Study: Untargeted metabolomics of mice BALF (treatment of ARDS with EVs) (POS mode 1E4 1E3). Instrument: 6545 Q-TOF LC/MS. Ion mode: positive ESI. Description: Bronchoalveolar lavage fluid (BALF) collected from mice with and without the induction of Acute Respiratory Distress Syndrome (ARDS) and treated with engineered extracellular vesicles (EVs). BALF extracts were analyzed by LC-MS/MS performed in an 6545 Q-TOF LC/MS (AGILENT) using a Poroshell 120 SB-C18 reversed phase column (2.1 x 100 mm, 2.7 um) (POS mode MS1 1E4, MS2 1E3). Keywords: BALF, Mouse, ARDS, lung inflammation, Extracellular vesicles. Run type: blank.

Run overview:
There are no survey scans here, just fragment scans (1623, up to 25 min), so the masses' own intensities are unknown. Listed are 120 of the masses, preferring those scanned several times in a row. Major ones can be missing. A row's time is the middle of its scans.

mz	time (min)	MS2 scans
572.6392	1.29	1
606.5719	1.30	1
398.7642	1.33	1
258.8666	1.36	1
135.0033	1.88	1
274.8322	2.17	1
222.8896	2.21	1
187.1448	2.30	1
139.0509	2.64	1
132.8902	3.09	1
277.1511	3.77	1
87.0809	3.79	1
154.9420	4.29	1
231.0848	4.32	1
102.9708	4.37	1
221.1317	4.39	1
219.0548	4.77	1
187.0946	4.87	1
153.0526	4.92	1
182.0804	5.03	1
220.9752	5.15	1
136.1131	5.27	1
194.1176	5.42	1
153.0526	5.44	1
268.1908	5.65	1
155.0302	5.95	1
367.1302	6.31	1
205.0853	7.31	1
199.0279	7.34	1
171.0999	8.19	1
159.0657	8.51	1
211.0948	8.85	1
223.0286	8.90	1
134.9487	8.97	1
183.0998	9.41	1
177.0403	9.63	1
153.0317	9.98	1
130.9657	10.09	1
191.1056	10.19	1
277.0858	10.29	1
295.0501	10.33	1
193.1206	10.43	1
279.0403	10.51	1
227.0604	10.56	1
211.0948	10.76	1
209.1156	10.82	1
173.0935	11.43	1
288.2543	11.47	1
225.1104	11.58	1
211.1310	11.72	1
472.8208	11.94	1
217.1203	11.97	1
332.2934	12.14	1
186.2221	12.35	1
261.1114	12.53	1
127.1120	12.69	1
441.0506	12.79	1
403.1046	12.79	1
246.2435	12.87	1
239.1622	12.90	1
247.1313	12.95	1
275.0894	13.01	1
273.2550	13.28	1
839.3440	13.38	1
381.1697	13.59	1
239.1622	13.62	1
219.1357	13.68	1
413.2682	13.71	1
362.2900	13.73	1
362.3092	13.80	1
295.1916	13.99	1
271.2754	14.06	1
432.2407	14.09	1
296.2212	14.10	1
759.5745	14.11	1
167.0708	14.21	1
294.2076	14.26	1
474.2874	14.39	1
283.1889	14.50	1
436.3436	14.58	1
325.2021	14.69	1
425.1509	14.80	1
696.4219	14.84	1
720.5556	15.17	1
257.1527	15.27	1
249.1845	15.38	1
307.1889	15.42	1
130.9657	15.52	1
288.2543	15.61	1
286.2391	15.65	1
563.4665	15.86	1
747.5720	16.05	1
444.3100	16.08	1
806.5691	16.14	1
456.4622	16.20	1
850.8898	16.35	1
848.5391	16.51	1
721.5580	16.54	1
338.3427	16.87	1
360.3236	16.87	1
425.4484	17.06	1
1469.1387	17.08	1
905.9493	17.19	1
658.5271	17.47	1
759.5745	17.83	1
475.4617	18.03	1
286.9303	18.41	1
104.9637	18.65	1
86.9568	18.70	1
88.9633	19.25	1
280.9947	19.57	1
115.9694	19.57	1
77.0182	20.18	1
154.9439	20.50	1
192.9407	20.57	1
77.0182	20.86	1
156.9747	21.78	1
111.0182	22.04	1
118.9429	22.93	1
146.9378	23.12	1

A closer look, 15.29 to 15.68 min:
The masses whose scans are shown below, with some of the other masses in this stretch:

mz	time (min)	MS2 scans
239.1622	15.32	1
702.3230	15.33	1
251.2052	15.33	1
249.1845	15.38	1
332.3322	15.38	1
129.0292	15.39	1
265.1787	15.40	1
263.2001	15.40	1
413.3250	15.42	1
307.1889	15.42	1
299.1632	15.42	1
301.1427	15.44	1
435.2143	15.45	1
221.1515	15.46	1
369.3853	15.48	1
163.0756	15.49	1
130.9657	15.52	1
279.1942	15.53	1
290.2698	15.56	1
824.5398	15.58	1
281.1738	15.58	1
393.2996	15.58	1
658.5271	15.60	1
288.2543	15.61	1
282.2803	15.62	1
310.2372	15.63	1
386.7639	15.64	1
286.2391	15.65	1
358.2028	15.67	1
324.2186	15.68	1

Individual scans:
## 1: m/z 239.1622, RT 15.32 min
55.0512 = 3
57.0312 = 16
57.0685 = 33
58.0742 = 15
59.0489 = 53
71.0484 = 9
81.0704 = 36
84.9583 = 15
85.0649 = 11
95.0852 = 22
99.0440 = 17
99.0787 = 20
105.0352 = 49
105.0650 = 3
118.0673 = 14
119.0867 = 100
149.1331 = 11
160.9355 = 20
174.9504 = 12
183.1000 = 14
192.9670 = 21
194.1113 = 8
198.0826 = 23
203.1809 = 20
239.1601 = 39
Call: Mass differences fit C4H8 to 183.1000.

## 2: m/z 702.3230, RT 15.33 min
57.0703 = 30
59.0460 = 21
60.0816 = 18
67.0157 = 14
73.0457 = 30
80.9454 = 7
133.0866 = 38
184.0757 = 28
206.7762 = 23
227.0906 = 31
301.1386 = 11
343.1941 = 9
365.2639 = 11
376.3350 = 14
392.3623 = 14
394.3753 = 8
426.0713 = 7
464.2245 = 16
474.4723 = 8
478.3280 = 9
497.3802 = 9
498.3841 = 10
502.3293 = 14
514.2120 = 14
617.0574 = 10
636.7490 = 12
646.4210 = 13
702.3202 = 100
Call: Unknown.

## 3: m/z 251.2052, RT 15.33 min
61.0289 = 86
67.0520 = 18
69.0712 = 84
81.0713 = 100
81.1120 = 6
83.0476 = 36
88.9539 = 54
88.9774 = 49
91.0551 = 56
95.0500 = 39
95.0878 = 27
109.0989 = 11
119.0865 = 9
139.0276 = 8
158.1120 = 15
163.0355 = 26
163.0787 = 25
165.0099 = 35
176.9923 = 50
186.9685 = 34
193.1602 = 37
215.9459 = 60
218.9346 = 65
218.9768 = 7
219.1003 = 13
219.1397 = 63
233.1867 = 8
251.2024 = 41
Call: Unknown.

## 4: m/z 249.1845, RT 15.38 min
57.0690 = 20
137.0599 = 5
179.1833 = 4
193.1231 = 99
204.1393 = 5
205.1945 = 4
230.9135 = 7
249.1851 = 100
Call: Likely 3',5'-Bis(tert-butyl)-4'-hydroxyacetophenone, CC(=O)c1cc(C(C)(C)C)c(O)c(C(C)(C)C)c1 (C16H24O2, [M+H]+). Confidence 0.75.
Peaks: m/z 57.0690 C4H9+ (*C(C)(C)C) | m/z 137.0599 C8H9O2+ | m/z 193.1231 C12H17O2+ (*c1cc(C(C)=O)cc(C(C)(C)C)c1O) | m/z 205.1945 C15H25+ loss of CO2 | m/z 249.1851 precursor
Candidates for C16H24O2 [M+H]+, with the chance of each: 3',5'-Bis(tert-butyl)-4'-hydroxyacetophenone, CC(=O)c1cc(C(C)(C)C)c(O)c(C(C)(C)C)c1, p=0.75 | 1-(3,5-ditert-butyl-2-hydroxyphenyl)ethanone, CC(=O)c1cc(C(C)(C)C)cc(C(C)(C)C)c1O, p=0.03 | 7-tert-butyl-2,2,8-trimethyl-3,4-dihydrochromen-6-ol, Cc1c2c(cc(O)c1C(C)(C)C)CCC(C)(C)O2, p=0.03 | something else, p=0.19

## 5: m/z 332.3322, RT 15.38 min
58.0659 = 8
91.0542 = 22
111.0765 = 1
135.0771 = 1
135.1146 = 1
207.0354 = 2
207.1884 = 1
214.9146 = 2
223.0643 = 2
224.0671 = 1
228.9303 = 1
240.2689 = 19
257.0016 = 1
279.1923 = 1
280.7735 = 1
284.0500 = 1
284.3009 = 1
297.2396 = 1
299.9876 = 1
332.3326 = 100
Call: [M]+ of C23H42N; a weak lead is Benzyl-dimethyl-tetradecylammonium, CCCCCCCCCCCCCC[N+](C)(C)Cc1ccccc1 or something close to it. Confidence 0.54. Class: Benzene and substituted derivatives. A better scan would help confirm this.
Peaks: m/z 58.0659 C3H8N+ | m/z 91.0542 C7H7+ | m/z 240.2689 C16H34N+ loss of C7H8 | m/z 332.3326 precursor

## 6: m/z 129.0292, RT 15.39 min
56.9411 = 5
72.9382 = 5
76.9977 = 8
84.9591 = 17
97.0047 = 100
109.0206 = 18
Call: Reads as inorganic or metal-containing ion. A better scan would help confirm this. Confidence 0.73.

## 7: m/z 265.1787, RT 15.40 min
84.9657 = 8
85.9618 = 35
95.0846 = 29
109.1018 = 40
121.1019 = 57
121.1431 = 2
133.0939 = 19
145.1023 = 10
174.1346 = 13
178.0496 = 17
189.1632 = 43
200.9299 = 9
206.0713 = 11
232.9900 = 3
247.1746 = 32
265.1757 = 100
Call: Tentative formulas, best first: C16H25O3+ 0.24.

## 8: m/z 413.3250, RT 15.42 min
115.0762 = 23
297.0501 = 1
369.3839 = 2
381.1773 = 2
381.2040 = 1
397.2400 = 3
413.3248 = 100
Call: [M+Na]+ of C22H46O5; a weak lead is 2-[2-[2-(2-tetradecoxyethoxy)ethoxy]ethoxy]ethanol, CCCCCCCCCCCCCCOCCOCCOCCOCCO or something close to it. Confidence 0.55. Class: Organooxygen compounds. Another ion of the same compound would help confirm this.
Peaks: m/z 115.0762 C6H11O2+ | m/z 413.3248 precursor

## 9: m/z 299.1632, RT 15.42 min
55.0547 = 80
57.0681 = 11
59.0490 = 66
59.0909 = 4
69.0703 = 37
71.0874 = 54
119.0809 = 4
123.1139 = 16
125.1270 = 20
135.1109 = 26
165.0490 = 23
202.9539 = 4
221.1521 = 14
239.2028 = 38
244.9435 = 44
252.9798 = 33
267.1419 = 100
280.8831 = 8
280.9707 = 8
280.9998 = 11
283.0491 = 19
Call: Unassigned.

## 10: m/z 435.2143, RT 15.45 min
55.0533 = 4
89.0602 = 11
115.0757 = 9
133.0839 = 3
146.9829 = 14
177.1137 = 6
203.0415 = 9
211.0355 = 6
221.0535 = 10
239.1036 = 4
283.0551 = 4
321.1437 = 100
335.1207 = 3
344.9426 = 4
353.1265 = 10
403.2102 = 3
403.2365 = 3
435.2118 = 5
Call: Likely formula C18H37O8P ([M+Na]+, ion C18H37NaO8P+). Confidence 0.93. Class: Organic phosphoric acids and derivatives.
Peaks: m/z 55.0533 C4H7+ | m/z 89.0602 C4H9O2+ | m/z 115.0757 C6H11O2+ | m/z 177.1137 C8H17O4+ | m/z 435.2118 precursor
Candidates for C18H37O8P [M+Na]+, with the chance of each: bis(2-butoxyethyl) 2-(4-oxobutoxy)ethyl phosphate, CCCCOCCOP(=O)(OCCOCCCC)OCCOCCCC=O, p=0.11 | CCCCOCCOP(=O)(OCCOCCCC)OCCOC(=O)CCC (in silico), p=0.08 | CCCCOCCOP(=O)(OCCOCCCC)OCCOC(=O)C(C)C (in silico), p=0.03 | something else, p=0.78

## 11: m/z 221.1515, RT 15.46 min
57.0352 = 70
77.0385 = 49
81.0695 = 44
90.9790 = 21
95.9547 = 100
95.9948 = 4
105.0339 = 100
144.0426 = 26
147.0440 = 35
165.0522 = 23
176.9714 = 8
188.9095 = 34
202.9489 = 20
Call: The ion is C12H22NaO2+. Another ion of the same compound would help confirm this. Some main peaks are unassigned, so the spectrum may be mixed.

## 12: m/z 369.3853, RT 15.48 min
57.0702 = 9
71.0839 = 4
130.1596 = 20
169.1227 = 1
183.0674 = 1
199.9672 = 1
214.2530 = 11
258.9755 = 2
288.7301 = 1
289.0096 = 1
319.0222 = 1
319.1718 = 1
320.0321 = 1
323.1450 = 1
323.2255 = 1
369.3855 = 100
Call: [M+H]+ of C23H48N2O; a weak lead is 1-octyl-3-tetradecylurea, CCCCCCCCCCCCCCNC(=O)NCCCCCCCC or something close to it. Confidence 0.52. Class: Organic carbonic acids and derivatives.
Peaks: m/z 57.0702 C4H9+ | m/z 71.0839 C5H11+ | m/z 130.1596 C8H20N+ | m/z 214.2530 C14H32N+ | m/z 369.3855 precursor
Candidates for C23H48N2O [M+H]+, with the chance of each: 1-octyl-3-tetradecylurea, CCCCCCCCCCCCCCNC(=O)NCCCCCCCC, p=0.45 | something else, p=0.55

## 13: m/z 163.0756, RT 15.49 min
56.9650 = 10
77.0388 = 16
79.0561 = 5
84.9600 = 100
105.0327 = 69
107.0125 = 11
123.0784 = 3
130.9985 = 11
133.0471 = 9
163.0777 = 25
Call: The ion is C10H11O2+.

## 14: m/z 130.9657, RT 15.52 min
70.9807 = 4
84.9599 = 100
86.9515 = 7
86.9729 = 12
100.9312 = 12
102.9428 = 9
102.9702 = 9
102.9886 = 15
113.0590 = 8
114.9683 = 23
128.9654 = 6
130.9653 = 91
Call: Reads as inorganic or metal-containing ion. A better scan would help confirm this. Confidence 0.72.

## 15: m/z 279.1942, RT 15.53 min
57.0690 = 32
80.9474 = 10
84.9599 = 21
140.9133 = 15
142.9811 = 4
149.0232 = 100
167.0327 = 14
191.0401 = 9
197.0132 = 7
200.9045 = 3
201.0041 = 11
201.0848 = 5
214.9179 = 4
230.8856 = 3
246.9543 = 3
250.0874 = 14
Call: Ion formula probably C15H28NaO3+. Another ion of the same compound would help confirm this.

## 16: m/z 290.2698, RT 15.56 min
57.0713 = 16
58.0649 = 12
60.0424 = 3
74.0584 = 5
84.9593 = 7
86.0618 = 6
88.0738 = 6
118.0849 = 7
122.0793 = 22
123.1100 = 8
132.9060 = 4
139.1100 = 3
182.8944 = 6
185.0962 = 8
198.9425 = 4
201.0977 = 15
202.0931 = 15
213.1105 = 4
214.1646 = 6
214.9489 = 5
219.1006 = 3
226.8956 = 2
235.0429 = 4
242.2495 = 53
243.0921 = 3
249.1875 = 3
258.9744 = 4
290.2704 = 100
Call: Ion formula probably C16H36NO3+.

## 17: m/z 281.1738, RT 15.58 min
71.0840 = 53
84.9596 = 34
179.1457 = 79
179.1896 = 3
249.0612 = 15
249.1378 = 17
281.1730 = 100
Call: Ion formula probably C14H26NaO4+. A better scan would help confirm this.

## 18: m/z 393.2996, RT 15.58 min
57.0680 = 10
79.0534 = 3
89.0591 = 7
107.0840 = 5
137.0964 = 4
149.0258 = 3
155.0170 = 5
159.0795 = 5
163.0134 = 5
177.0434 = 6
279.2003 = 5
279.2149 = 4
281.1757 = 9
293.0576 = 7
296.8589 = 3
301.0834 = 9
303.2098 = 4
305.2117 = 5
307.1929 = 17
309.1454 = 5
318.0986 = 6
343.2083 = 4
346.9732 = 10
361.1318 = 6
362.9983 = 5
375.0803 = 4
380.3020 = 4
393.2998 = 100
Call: Ion formula probably C22H42NaO4+. Another ion of the same compound would help confirm this.

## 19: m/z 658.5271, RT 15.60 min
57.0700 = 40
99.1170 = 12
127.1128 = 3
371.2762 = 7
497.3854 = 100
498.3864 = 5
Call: [M+NH4]+ of C37H68O8; a weak lead is CCCCC(CC)C(=O)OCC(COC(=O)C(CC)CCCC)(COC(=O)C(CC)CCCC)COC(=O)C(CC)CCCC or something close to it. Confidence 0.51. Class: Carboxylic acids and derivatives.
Peaks: m/z 57.0700 C4H9+ | m/z 99.1170 C7H15+ | m/z 371.2762 C21H39O5+ | m/z 497.3854 C29H53O6+
Candidates for C37H68O8 [M+NH4]+, with the chance of each: CCCCC(CC)C(=O)OCC(COC(=O)C(CC)CCCC)(COC(=O)C(CC)CCCC)COC(=O)C(CC)CCCC, p=0.25 | CCCC(CCC)C(=O)OCC(COC(=O)C(CCC)CCC)(COC(=O)C(CCC)CCC)COC(=O)C(CCC)CCC, p=0.13 | CC(C)C(C(=O)OCC(COC(=O)C(C(C)C)C(C)C)(COC(=O)C(C(C)C)C(C)C)COC(=O)C(C(C)C)C(C)C)C(C)C, p=0.05 | [3-octanoyloxy-2,2-bis(octanoyloxymethyl)propyl] octanoate, CCCCCCCC(=O)OCC(COC(=O)CCCCCCC)(COC(=O)CCCCCCC)COC(=O)CCCCCCC, p=0.04 | something else, p=0.53

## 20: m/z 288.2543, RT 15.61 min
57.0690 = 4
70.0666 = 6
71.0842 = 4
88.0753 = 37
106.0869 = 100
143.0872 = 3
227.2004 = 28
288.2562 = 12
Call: Level 2: Lauryl diethanolamide | C16H33NO3 | [M+H]+ | CCCCCCCCCCCC(=O)N(CCO)CCO Chain, branch and double-bond positions are not determined. (Lipids and lipid-like molecules / Fatty Acyls).
Peaks: m/z 57.0690 C4H9+ | m/z 70.0666 C4H8N+ | m/z 71.0842 C5H11+ | m/z 88.0753 C4H10NO+ | m/z 106.0869 C4H12NO2+ | m/z 227.2004 C14H27O2+ loss of C2H7NO | m/z 288.2562 precursor

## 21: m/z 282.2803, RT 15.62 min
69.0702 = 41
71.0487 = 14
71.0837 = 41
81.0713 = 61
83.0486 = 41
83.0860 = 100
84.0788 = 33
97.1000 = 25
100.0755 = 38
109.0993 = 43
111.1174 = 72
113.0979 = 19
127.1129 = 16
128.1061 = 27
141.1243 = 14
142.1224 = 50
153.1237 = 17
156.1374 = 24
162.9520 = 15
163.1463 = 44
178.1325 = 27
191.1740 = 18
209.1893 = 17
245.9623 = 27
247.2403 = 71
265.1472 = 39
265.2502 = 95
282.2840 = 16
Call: Likely formula C18H35NO ([M+H]+, ion C18H36NO+). Confidence 0.75.
Peaks: m/z 69.0702 C5H9+ | m/z 71.0487 C4H7O+ | m/z 81.0713 C6H9+ | m/z 83.0486 C5H7O+ | m/z 83.0860 C6H11+ | m/z 97.1000 C7H13+ | m/z 100.0755 C5H10NO+ | m/z 111.1174 C8H15+ | m/z 127.1129 C8H15O+ | m/z 128.1061 C7H14NO+ | m/z 142.1224 C8H16NO+ | m/z 156.1374 C9H18NO+ | m/z 209.1893 C14H25O+ loss of C4H11N | m/z 247.2403 C18H31+ loss of H2O + NH3 | m/z 265.2502 C18H33O+ loss of NH3

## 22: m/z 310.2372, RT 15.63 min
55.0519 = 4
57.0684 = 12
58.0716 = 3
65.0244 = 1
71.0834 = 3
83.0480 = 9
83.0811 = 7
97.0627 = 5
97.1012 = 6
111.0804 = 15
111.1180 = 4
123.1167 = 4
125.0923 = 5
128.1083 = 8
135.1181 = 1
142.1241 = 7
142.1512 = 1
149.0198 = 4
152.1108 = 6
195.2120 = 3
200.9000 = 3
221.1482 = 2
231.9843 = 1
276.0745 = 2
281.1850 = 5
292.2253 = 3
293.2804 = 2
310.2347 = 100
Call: Elutes with scan 20, and together they fit one molecule, C16H33NO3, as [M+H]+ there and [M+Na]+ here. [M+Na]+ of C16H33NO3: Lauryl diethanolamide, CCCCCCCCCCCC(=O)N(CCO)CCO, or an isomer much like it. Confidence 0.92. Class: Fatty Acyls. Another ion of the same compound would help confirm this.
Peaks: m/z 57.0684 C4H9+ | m/z 65.0244 CH5O3+ | m/z 97.0627 C4H10NaO+ | m/z 97.1012 C7H13+ | m/z 111.0804 C7H11O+ | m/z 111.1180 C8H15+ | m/z 123.1167 C9H15+ | m/z 125.0923 C6H14NaO+ | m/z 128.1083 C7H14NO+ | m/z 135.1181 C10H15+ | m/z 142.1241 C8H16NO+ | m/z 195.2120 C14H27+ | m/z 292.2253 C16H31NNaO2+ loss of H2O | m/z 310.2347 precursor

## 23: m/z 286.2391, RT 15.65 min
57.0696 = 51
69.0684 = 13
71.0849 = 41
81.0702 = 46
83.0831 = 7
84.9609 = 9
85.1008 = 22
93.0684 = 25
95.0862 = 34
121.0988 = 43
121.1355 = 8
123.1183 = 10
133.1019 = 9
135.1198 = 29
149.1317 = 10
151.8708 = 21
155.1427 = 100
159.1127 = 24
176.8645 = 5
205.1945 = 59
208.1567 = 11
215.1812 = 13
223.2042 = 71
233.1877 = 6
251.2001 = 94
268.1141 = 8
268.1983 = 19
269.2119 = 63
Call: Likely formula C16H28O3 ([M+NH4]+, ion C16H32NO3+). Confidence 0.92.
Peaks: m/z 57.0696 C4H9+ | m/z 69.0684 C5H9+ | m/z 71.0849 C5H11+ | m/z 81.0702 C6H9+ | m/z 85.1008 C6H13+ | m/z 93.0684 C7H9+ | m/z 95.0862 C7H11+ | m/z 123.1183 C9H15+ | m/z 133.1019 C10H13+ | m/z 149.1317 C11H17+ | m/z 155.1427 C10H19O+ | m/z 205.1945 C15H25+ | m/z 215.1812 C16H23+ | m/z 223.2042 C15H27O+ loss of CH5NO2 | m/z 233.1877 C16H25O+ loss of 2 H2O + NH3 | m/z 251.2001 C16H27O2+ loss of H2O + NH3 | m/z 269.2119 C16H29O3+ loss of NH3

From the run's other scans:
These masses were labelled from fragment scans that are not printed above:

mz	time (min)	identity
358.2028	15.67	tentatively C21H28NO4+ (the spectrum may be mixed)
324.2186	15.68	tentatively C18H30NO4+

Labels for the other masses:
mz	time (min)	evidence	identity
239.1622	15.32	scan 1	unlabelled
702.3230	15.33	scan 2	unlabelled
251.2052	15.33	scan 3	unlabelled
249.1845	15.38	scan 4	likely 3',5'-Bis(tert-butyl)-4'-hydroxyacetophenone, C16H24O2 [M+H]+, usually a lab contaminant
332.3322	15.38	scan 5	tentatively Benzyl-dimethyl-tetradecylammonium or an isomer, C23H42N [M]+, usually a lab contaminant
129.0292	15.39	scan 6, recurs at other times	probably an inorganic or metal-containing ion (perhaps background, or a peak's tail)
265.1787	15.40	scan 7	unlabelled
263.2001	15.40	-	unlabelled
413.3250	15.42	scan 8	tentatively 2-[2-[2-(2-tetradecoxyethoxy)ethoxy]ethoxy]ethanol or an isomer, C22H46O5 [M+Na]+, usually a lab contaminant
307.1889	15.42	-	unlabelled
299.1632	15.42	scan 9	unlabelled
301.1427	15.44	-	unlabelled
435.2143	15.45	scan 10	probably C18H37O8P [M+Na]+
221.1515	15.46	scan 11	probably C12H22NaO2+ (the spectrum may be mixed)
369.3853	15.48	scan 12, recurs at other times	tentatively 1-octyl-3-tetradecylurea or an isomer, C23H48N2O [M+H]+, usually a lab contaminant (perhaps background, or a peak's tail)
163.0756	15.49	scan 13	probably C10H11O2+
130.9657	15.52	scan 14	probably an inorganic or metal-containing ion
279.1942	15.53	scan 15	tentatively C15H28NaO3+
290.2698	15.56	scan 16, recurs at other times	tentatively C16H36NO3+ (perhaps background, or a peak's tail)
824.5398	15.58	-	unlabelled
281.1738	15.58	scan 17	tentatively C14H26NaO4+
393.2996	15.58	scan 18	tentatively C22H42NaO4+
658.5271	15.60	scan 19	tentatively CCCCC(CC)C(=O)OCC(COC(=O)C(CC)CCCC)(COC(=O)C(CC)CCCC)COC(=O)C(CC)CCCC or an isomer, C37H68O8 [M+NH4]+, usually a lab contaminant
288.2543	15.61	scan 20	putatively Lauryl diethanolamide or an isomer, C16H33NO3 [M+H]+, usually a lab contaminant
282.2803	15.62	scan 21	probably C18H35NO [M+H]+
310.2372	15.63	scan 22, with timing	probably [M+Na]+ of the molecule that gives 288.2543 (putatively Lauryl diethanolamide or an isomer), usually a lab contaminant
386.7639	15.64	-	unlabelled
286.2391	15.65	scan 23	probably C16H28O3 [M+NH4]+

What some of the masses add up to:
- At 15.61 min, 2 masses probably come from one molecule, putatively Lauryl diethanolamide or an isomer (C16H33NO3), usually a lab contaminant: 288.2543 [M+H]+ and 310.2372 [M+Na]+.